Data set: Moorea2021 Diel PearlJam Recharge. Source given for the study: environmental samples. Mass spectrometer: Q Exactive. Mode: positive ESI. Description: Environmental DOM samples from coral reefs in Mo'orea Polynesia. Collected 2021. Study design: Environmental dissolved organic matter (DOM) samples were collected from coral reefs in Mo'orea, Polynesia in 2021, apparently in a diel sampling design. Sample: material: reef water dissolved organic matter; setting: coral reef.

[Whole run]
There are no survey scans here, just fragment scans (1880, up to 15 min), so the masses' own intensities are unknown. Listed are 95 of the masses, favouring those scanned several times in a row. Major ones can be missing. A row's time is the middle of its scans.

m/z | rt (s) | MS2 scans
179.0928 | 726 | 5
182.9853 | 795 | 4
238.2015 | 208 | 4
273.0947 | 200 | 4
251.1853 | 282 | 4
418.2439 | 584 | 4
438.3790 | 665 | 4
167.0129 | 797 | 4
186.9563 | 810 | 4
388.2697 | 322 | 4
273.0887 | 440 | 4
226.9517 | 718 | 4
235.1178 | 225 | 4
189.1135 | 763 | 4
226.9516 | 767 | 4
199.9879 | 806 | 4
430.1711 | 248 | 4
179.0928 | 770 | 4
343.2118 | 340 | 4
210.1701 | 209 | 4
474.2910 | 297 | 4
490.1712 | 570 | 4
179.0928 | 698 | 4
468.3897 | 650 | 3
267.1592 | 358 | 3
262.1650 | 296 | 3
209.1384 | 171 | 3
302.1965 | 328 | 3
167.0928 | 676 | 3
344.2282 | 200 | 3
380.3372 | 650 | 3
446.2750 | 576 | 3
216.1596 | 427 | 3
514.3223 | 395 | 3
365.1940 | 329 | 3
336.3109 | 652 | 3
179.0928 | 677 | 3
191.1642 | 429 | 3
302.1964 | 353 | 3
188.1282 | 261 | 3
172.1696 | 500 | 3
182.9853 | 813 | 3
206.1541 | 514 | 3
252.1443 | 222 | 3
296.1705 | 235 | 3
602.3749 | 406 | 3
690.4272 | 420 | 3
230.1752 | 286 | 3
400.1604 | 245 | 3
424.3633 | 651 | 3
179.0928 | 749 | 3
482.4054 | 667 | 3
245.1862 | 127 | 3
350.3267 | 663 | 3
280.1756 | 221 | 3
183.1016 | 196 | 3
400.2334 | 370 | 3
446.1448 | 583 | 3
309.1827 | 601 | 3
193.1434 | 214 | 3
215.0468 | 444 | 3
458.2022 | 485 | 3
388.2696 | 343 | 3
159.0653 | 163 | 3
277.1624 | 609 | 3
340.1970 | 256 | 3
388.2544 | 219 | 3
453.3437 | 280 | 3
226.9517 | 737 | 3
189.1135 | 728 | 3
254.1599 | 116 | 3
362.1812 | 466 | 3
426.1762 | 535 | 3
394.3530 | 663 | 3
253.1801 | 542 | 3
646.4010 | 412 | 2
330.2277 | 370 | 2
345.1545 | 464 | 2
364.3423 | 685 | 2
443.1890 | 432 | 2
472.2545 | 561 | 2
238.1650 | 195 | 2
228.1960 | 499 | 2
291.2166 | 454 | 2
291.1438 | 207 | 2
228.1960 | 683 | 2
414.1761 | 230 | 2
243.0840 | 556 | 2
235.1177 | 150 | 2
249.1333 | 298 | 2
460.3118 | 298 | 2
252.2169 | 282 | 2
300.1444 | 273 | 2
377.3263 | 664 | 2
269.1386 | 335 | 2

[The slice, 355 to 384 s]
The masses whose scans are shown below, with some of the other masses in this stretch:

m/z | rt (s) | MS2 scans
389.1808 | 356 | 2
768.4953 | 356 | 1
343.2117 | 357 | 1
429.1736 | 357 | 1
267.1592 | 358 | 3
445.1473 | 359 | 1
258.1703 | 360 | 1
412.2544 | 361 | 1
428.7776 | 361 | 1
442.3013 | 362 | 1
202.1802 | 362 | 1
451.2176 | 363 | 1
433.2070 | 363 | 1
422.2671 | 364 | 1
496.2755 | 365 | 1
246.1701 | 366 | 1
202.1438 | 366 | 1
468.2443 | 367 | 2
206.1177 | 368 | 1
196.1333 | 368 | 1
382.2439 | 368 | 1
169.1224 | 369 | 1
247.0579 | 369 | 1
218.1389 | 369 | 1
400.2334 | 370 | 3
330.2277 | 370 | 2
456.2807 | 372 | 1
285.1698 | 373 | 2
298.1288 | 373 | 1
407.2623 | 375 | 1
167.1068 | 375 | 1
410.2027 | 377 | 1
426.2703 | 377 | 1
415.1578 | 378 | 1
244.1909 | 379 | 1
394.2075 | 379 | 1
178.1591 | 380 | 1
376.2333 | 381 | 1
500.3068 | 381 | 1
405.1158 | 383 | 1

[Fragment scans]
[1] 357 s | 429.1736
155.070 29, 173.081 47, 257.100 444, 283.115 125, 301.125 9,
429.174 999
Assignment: Tentatively O=C(O)CCCCC(=O)OCCOCCOCCOC(=O)CCCCC(=O)O or a related isomer (C18H30O10, [M+Na]+).
Structure candidates for C18H30O10 [M+Na]+, most likely first: O=C(O)CCCCC(=O)OCCOCCOCCOC(=O)CCCCC(=O)O (0.38) | other (0.62)
Fragment ions: 429.174 = C18H30NaO10+ (precursor) | 283.115 = C12H20NaO6+ | 257.100 = C10H18NaO6+ | 173.081 = C8H13O4+ | 155.070 = C8H11O3+

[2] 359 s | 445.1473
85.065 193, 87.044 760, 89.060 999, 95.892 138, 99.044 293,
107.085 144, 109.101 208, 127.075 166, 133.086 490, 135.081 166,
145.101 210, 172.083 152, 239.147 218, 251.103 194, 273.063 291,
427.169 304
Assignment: Appears at about the same time as scan 1, and the two masses fit one molecule, C18H30O10, as [M+Na]+ there and [M+K]+ here. Without that clue: Low-mass fragments fit 145.101 C11H13+, 135.081 C9H11O+, 133.086 C6H13O3+, 127.075 C7H11O2+, 109.101 C8H13+, 107.085 C8H11+, 99.044 C5H7O2+, 89.060 C4H9O2+, 87.044 C4H7O2+, 85.065 C5H9O+. No confident formula. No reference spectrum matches.

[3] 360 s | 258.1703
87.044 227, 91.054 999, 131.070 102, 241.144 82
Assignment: Composition C13H24NO4+; not identified further.
Fragment ions: 241.144 = C13H21O4+ (loss of NH3) | 131.070 = C6H11O3+ | 91.054 = C7H7+ | 87.044 = C4H7O2+

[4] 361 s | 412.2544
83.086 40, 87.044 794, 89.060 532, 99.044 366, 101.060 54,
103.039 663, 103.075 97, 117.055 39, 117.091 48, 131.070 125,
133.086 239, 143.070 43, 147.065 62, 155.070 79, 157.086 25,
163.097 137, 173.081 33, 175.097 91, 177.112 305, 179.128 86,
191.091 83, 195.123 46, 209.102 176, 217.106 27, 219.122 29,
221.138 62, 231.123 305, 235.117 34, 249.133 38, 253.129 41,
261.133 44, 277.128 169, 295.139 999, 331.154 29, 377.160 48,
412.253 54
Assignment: C18H38NO9+; most likely C18H34O9 as [M+NH4]+. No structure assigned.
Fragment ions: 412.253 = C18H38NO9+ (precursor) | 295.139 = C12H23O8+ | 253.129 = C10H21O7+ | 221.138 = C10H21O5+ | 209.102 = C8H17O6+ | 195.123 = C8H19O5+ | 191.091 = C8H15O5+ | 179.128 = C8H19O4+ | 177.112 = C8H17O4+ | 175.097 = C8H15O4+ | 163.097 = C7H15O4+ | 155.070 = C8H11O3+ | 147.065 = C6H11O4+ | 143.070 = C7H11O3+ | 133.086 = C6H13O3+ | 131.070 = C6H11O3+ | 117.091 = C6H13O2+ | 103.075 = C5H11O2+ | 103.039 = C4H7O3+ | 101.060 = C5H9O2+ | 99.044 = C5H7O2+ | 89.060 = C4H9O2+ | 87.044 = C4H7O2+ | 83.086 = C6H11+

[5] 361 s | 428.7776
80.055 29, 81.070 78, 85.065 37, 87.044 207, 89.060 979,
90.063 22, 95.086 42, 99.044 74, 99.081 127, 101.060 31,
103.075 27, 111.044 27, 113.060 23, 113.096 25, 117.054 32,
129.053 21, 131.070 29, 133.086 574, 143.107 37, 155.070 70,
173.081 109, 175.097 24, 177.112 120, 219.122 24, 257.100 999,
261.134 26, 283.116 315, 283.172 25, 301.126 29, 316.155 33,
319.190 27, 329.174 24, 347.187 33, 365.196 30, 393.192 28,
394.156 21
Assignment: Low-mass fragments fit 155.070 C8H11O3+, 133.086 C6H13O3+, 99.081 C6H11O+, 99.044 C5H7O2+, 89.060 C4H9O2+, 87.044 C4H7O2+, 81.070 C6H9+. No confident formula. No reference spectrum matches.

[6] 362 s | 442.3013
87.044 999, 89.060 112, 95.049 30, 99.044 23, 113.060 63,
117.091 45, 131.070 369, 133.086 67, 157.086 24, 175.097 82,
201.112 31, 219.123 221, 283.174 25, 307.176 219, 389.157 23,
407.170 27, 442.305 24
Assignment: C20H44NO9+; most likely C20H40O9 as [M+NH4]+. No structure assigned.
Fragment ions: 442.305 = C20H44NO9+ (precursor) | 219.123 = C10H19O5+ | 175.097 = C8H15O4+ | 133.086 = C6H13O3+ | 131.070 = C6H11O3+ | 117.091 = C6H13O2+ | 113.060 = C6H9O2+ | 89.060 = C4H9O2+ | 87.044 = C4H7O2+

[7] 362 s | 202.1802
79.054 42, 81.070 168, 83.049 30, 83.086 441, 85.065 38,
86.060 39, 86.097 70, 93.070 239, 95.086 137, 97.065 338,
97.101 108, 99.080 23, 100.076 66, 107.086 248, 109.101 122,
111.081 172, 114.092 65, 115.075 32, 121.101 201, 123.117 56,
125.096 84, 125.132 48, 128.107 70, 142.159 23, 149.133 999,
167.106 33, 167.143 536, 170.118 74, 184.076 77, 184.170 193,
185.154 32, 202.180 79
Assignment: Composition C11H24NO2+; not identified further.
Fragment ions: 202.180 = C11H24NO2+ (precursor) | 184.170 = C11H22NO+ (loss of H2O) | 167.143 = C11H19O+ (loss of H2O + NH3) | 149.133 = C11H17+ (loss of 2 H2O + NH3) | 128.107 = C7H14NO+ (loss of C4H10O) | 125.132 = C9H17+ (loss of C2H7NO2) | 125.096 = C8H13O+ | 123.117 = C9H15+ | 121.101 = C9H13+ | 114.092 = C6H12NO+ (loss of C5H12O) | 111.081 = C7H11O+ | 109.101 = C8H13+ | 107.086 = C8H11+ | 100.076 = C5H10NO+ | 97.101 = C7H13+ | 97.065 = C6H9O+ | 95.086 = C7H11+ | 93.070 = C7H9+ | 86.097 = C5H12N+ | 83.086 = C6H11+ | 81.070 = C6H9+ | 79.054 = C6H7+

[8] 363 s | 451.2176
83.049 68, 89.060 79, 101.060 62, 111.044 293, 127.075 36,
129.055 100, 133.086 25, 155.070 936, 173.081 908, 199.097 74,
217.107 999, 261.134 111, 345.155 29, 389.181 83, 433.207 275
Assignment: C20H35O11+; most likely C20H34O11 as [M+H]+. No structure assigned. Likely class: Carboxylic acids and derivatives.
Structure candidates for C20H34O11 [M+H]+, most likely first: O=C(O)CCCCC(=O)OCCOCCOC(=O)CCCCC(=O)OCCOCCO (in silico) (0.08) | O=C(CCCCC(=O)OCCOCCOC(=O)CCCCC(=O)OCCO)OCCO (in silico) (0.06) | other (0.86)
Fragment ions: 433.207 = C20H33O10+ (loss of H2O) | 389.181 = C18H29O9+ (loss of C2H6O2) | 261.134 = C12H21O6+ | 217.107 = C10H17O5+ | 199.097 = C10H15O4+ | 173.081 = C8H13O4+ | 155.070 = C8H11O3+ | 129.055 = C6H9O3+ | 111.044 = C6H7O2+ | 101.060 = C5H9O2+ | 89.060 = C4H9O2+ | 83.049 = C5H7O+

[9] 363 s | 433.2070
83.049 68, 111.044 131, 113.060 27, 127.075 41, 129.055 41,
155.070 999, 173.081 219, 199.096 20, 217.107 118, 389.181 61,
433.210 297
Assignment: Elutes with scan 8, and together they fit one molecule, C20H34O11, as [M+H]+ there and [M+H-H2O]+ here. That would make the ion C20H33O10+.
Fragment ions: 433.210 = C20H33O10+ (precursor) | 389.181 = C18H29O9+ (loss of C2H4O) | 217.107 = C10H17O5+ | 173.081 = C8H13O4+ | 155.070 = C8H11O3+ | 129.055 = C6H9O3+ | 127.075 = C7H11O2+ | 111.044 = C6H7O2+ | 83.049 = C5H7O+

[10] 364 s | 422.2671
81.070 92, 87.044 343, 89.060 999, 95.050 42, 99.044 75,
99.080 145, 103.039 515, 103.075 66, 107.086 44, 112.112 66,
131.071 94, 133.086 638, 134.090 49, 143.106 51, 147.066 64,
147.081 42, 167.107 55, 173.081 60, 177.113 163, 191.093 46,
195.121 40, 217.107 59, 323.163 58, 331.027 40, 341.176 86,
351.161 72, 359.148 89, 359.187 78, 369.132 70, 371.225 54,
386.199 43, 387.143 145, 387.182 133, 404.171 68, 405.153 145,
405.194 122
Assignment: Low-mass fragments fit 173.081 C8H13O4+, 167.107 C10H15O2+, 147.066 C6H11O4+, 133.086 C6H13O3+, 131.071 C6H11O3+, 112.112 C7H14N+, 103.075 C5H11O2+, 103.039 C4H7O3+, 99.080 C6H11O+, 99.044 C5H7O2+, 89.060 C4H9O2+, 87.044 C4H7O2+, 81.070 C6H9+. Candidate ion formulas, none certain: C20H41NO6P+ 0.34. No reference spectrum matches.

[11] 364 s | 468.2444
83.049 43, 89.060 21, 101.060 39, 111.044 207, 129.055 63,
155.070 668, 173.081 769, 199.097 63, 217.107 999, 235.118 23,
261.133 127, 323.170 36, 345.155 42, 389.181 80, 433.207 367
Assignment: Comes out with scan 8, and together they fit one molecule, C20H34O11, as [M+H]+ there and [M+NH4]+ here. That would make the ion C20H38NO11+.
Structure candidates for C20H34O11 [M+NH4]+, most likely first: O=C(O)CCCCC(=O)OCCOCCOCCOCCOC(=O)CCCCC(=O)O (0.07) | O=C(CCCCC(=O)OCCOCCOC(=O)CCCCC(=O)OCCO)OCCO (in silico) (0.05) | other (0.88)
Fragment ions: 433.207 = C20H33O10+ (loss of H2O + NH3) | 389.181 = C18H29O9+ | 261.133 = C12H21O6+ | 217.107 = C10H17O5+ | 199.097 = C10H15O4+ | 173.081 = C8H13O4+ | 155.070 = C8H11O3+ | 129.055 = C6H9O3+ | 111.044 = C6H7O2+ | 83.049 = C5H7O+

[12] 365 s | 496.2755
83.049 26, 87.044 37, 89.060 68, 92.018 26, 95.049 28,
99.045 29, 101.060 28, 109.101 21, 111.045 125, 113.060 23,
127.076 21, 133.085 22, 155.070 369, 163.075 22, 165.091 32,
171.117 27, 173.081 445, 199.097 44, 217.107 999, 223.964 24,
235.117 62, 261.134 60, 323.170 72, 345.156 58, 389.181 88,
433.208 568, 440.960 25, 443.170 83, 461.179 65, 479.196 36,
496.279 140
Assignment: Tentative composition C22H42NO11+.
Fragment ions: 496.279 = C22H42NO11+ (precursor) | 433.208 = C20H33O10+ | 323.170 = C14H27O8+ | 261.134 = C12H21O6+ | 235.117 = C10H19O6+ | 217.107 = C10H17O5+ | 199.097 = C10H15O4+ | 173.081 = C8H13O4+ | 155.070 = C8H11O3+ | 111.045 = C6H7O2+ | 89.060 = C4H9O2+

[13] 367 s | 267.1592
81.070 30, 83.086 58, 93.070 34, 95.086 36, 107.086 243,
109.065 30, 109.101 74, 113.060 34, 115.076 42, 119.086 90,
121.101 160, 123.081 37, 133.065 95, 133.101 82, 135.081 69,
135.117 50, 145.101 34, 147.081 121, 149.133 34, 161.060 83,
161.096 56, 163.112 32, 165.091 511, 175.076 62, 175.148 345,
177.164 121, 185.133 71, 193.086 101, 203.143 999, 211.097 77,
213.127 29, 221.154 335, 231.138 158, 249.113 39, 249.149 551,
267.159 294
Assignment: Composition C15H23O4+; not identified further.
Fragment ions: 267.159 = C15H23O4+ (precursor) | 249.149 = C15H21O3+ (loss of H2O) | 231.138 = C15H19O2+ (loss of 2 H2O) | 221.154 = C14H21O2+ (loss of CH2O2) | 211.097 = C11H15O4+ (loss of C4H8) | 203.143 = C14H19O+ (loss of CH2O2 + H2O) | 193.086 = C11H13O3+ (loss of C4H10O) | 185.133 = C14H17+ | 177.164 = C13H21+ (loss of C2H2O4) | 175.148 = C13H19+ (loss of C2H4O4) | 165.091 = C10H13O2+ | 161.096 = C11H13O+ | 147.081 = C10H11O+ | 135.117 = C10H15+ | 135.081 = C9H11O+ | 133.101 = C10H13+ | 133.065 = C9H9O+ | 121.101 = C9H13+ | 119.086 = C9H11+ | 115.076 = C6H11O2+ | 109.101 = C8H13+ | 107.086 = C8H11+ | 83.086 = C6H11+

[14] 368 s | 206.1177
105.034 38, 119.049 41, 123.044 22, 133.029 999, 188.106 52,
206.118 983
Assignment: Composition C12H16NO2+; not identified further.
Fragment ions: 206.118 = C12H16NO2+ (precursor) | 188.106 = C12H14NO+ (loss of H2O) | 133.029 = C8H5O2+ (loss of C4H11N) | 119.049 = C8H7O+ (loss of C4H9NO)

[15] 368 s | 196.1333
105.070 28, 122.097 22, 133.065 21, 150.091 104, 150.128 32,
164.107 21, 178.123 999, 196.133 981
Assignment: Composition C11H18NO2+; not identified further.
Fragment ions: 196.133 = C11H18NO2+ (precursor) | 178.123 = C11H16NO+ (loss of H2O) | 150.091 = C9H12NO+ (loss of C2H6O)

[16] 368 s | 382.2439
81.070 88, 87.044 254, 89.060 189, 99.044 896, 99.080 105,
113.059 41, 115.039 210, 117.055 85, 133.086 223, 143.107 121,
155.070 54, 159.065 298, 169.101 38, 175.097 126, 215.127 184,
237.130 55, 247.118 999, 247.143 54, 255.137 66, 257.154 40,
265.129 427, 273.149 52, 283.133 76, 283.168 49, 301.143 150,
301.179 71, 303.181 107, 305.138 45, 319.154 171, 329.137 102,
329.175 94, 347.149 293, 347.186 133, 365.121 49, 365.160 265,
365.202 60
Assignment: C17H36NO8+; most likely C17H32O8 as [M+NH4]+. No structure assigned.
Fragment ions: 303.181 = C15H27O6+ | 265.129 = C11H21O7+ | 175.097 = C8H15O4+ | 159.065 = C7H11O4+ | 155.070 = C8H11O3+ | 143.107 = C8H15O2+ | 133.086 = C6H13O3+ | 117.055 = C5H9O3+ | 115.039 = C5H7O3+ | 113.059 = C6H9O2+ | 99.080 = C6H11O+ | 99.044 = C5H7O2+ | 89.060 = C4H9O2+ | 87.044 = C4H7O2+ | 81.070 = C6H9+

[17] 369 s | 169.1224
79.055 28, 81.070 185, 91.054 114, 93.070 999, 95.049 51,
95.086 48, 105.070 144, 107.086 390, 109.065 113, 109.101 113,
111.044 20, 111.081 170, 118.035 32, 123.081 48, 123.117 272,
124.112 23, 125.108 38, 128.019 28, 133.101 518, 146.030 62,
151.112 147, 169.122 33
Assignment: C10H17O2+; most likely C10H16O2 as [M+H]+. No structure assigned.
Fragment ions: 169.122 = C10H17O2+ (precursor) | 151.112 = C10H15O+ (loss of H2O) | 133.101 = C10H13+ (loss of 2 H2O) | 123.117 = C9H15+ (loss of CH2O2) | 123.081 = C8H11O+ (loss of C2H6O) | 111.081 = C7H11O+ (loss of C3H6O) | 109.101 = C8H13+ (loss of C2H4O2) | 109.065 = C7H9O+ (loss of C3H8O) | 107.086 = C8H11+ (loss of C2H6O2) | 105.070 = C8H9+ | 95.086 = C7H11+ (loss of C3H6O2) | 95.049 = C6H7O+ (loss of C4H10O) | 93.070 = C7H9+ (loss of C3H8O2) | 91.054 = C7H7+ | 81.070 = C6H9+ (loss of C4H8O2)

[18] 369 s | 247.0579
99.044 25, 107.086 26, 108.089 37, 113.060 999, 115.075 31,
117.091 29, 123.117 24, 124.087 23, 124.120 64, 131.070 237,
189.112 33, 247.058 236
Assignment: Candidate ion formulas, none certain: C6H16O8P+ 0.61; C11H12NaO5+ 0.09. Top candidate: [M+H]+ of C6H15O8P. If C6H16O8P+: assigned ions: 131.070 C6H11O3+, 113.060 C6H9O2+. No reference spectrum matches.

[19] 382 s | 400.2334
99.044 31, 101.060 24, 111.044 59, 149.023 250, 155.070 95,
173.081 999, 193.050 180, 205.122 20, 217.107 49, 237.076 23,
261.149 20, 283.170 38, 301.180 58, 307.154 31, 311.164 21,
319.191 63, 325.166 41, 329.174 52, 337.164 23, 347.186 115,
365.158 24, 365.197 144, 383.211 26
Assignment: C20H34NO7+; most likely C20H30O7 as [M+NH4]+. No structure assigned.
Fragment ions: 365.197 = C20H29O6+ (loss of H2O + NH3) | 347.186 = C20H27O5+ (loss of 2 H2O + NH3) | 329.174 = C20H25O4+ | 325.166 = C17H25O6+ (loss of C3H9NO) | 319.191 = C19H27O4+ | 301.180 = C19H25O3+ | 217.107 = C10H17O5+ | 193.050 = C10H9O4+ | 173.081 = C8H13O4+ | 155.070 = C8H11O3+ | 149.023 = C8H5O3+ | 111.044 = C6H7O2+

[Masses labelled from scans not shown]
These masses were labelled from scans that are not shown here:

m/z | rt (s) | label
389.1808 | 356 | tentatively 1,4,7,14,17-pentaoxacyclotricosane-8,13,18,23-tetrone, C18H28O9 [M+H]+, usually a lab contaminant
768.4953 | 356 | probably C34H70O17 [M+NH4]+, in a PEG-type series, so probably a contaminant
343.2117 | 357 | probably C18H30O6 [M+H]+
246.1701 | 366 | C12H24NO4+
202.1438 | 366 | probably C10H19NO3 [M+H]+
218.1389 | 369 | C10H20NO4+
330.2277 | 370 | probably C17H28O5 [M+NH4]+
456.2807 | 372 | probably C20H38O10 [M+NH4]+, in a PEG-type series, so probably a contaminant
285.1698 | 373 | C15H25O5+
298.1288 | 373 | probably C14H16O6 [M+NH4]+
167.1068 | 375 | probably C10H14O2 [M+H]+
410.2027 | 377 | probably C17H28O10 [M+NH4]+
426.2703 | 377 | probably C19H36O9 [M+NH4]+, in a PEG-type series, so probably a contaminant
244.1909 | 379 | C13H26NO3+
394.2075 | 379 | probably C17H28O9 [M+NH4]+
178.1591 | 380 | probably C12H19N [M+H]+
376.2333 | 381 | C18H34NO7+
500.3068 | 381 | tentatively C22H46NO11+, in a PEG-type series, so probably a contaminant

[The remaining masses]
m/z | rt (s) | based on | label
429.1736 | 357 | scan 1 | tentatively O=C(O)CCCCC(=O)OCCOCCOCCOC(=O)CCCCC(=O)O or an isomer, C18H30O10 [M+Na]+, usually a lab contaminant
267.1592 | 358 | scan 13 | C15H23O4+
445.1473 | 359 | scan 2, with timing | probably [M+K]+ of the molecule that gives 429.1736 (tentatively O=C(O)CCCCC(=O)OCCOCCOCCOC(=O)CCCCC(=O)O or an isomer), usually a lab contaminant
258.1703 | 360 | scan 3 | C13H24NO4+
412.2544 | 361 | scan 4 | probably C18H34O9 [M+NH4]+, in a PEG-type series, so probably a contaminant
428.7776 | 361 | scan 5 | not assigned
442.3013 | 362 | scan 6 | probably C20H40O9 [M+NH4]+
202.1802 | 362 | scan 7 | C11H24NO2+
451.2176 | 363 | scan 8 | probably C20H34O11 [M+H]+
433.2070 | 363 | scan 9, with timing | probably [M+H-H2O]+ of the molecule that gives 451.2176 (C20H34O11)
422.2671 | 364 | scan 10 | not assigned
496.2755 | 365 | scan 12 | tentatively C22H42NO11+
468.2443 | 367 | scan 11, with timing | probably [M+NH4]+ of the molecule that gives 451.2176 (C20H34O11)
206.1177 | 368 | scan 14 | C12H16NO2+
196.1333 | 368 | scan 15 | C11H18NO2+
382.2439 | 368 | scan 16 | probably C17H32O8 [M+NH4]+, in a PEG-type series, so probably a contaminant
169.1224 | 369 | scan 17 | probably C10H16O2 [M+H]+
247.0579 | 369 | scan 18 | not assigned
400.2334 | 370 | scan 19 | probably C20H30O7 [M+NH4]+
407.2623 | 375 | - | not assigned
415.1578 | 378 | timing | probably [M+Na]+ of the molecule that gives 410.2027 (C17H28O10)
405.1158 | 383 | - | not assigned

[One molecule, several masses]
- At 357 s, 2 masses probably come from one molecule, tentatively O=C(O)CCCCC(=O)OCCOCCOCCOC(=O)CCCCC(=O)O or an isomer (C18H30O10), usually a lab contaminant: 429.1736 [M+Na]+ and 445.1473 [M+K]+.
- At 363 s, 3 masses probably come from one molecule, C20H34O11: 451.2176 [M+H]+, 468.2443 [M+NH4]+ and 433.2070 [M+H-H2O]+.
- At 377 s, 2 masses probably come from one molecule, C17H28O10: 410.2027 [M+NH4]+ and 415.1578 [M+Na]+.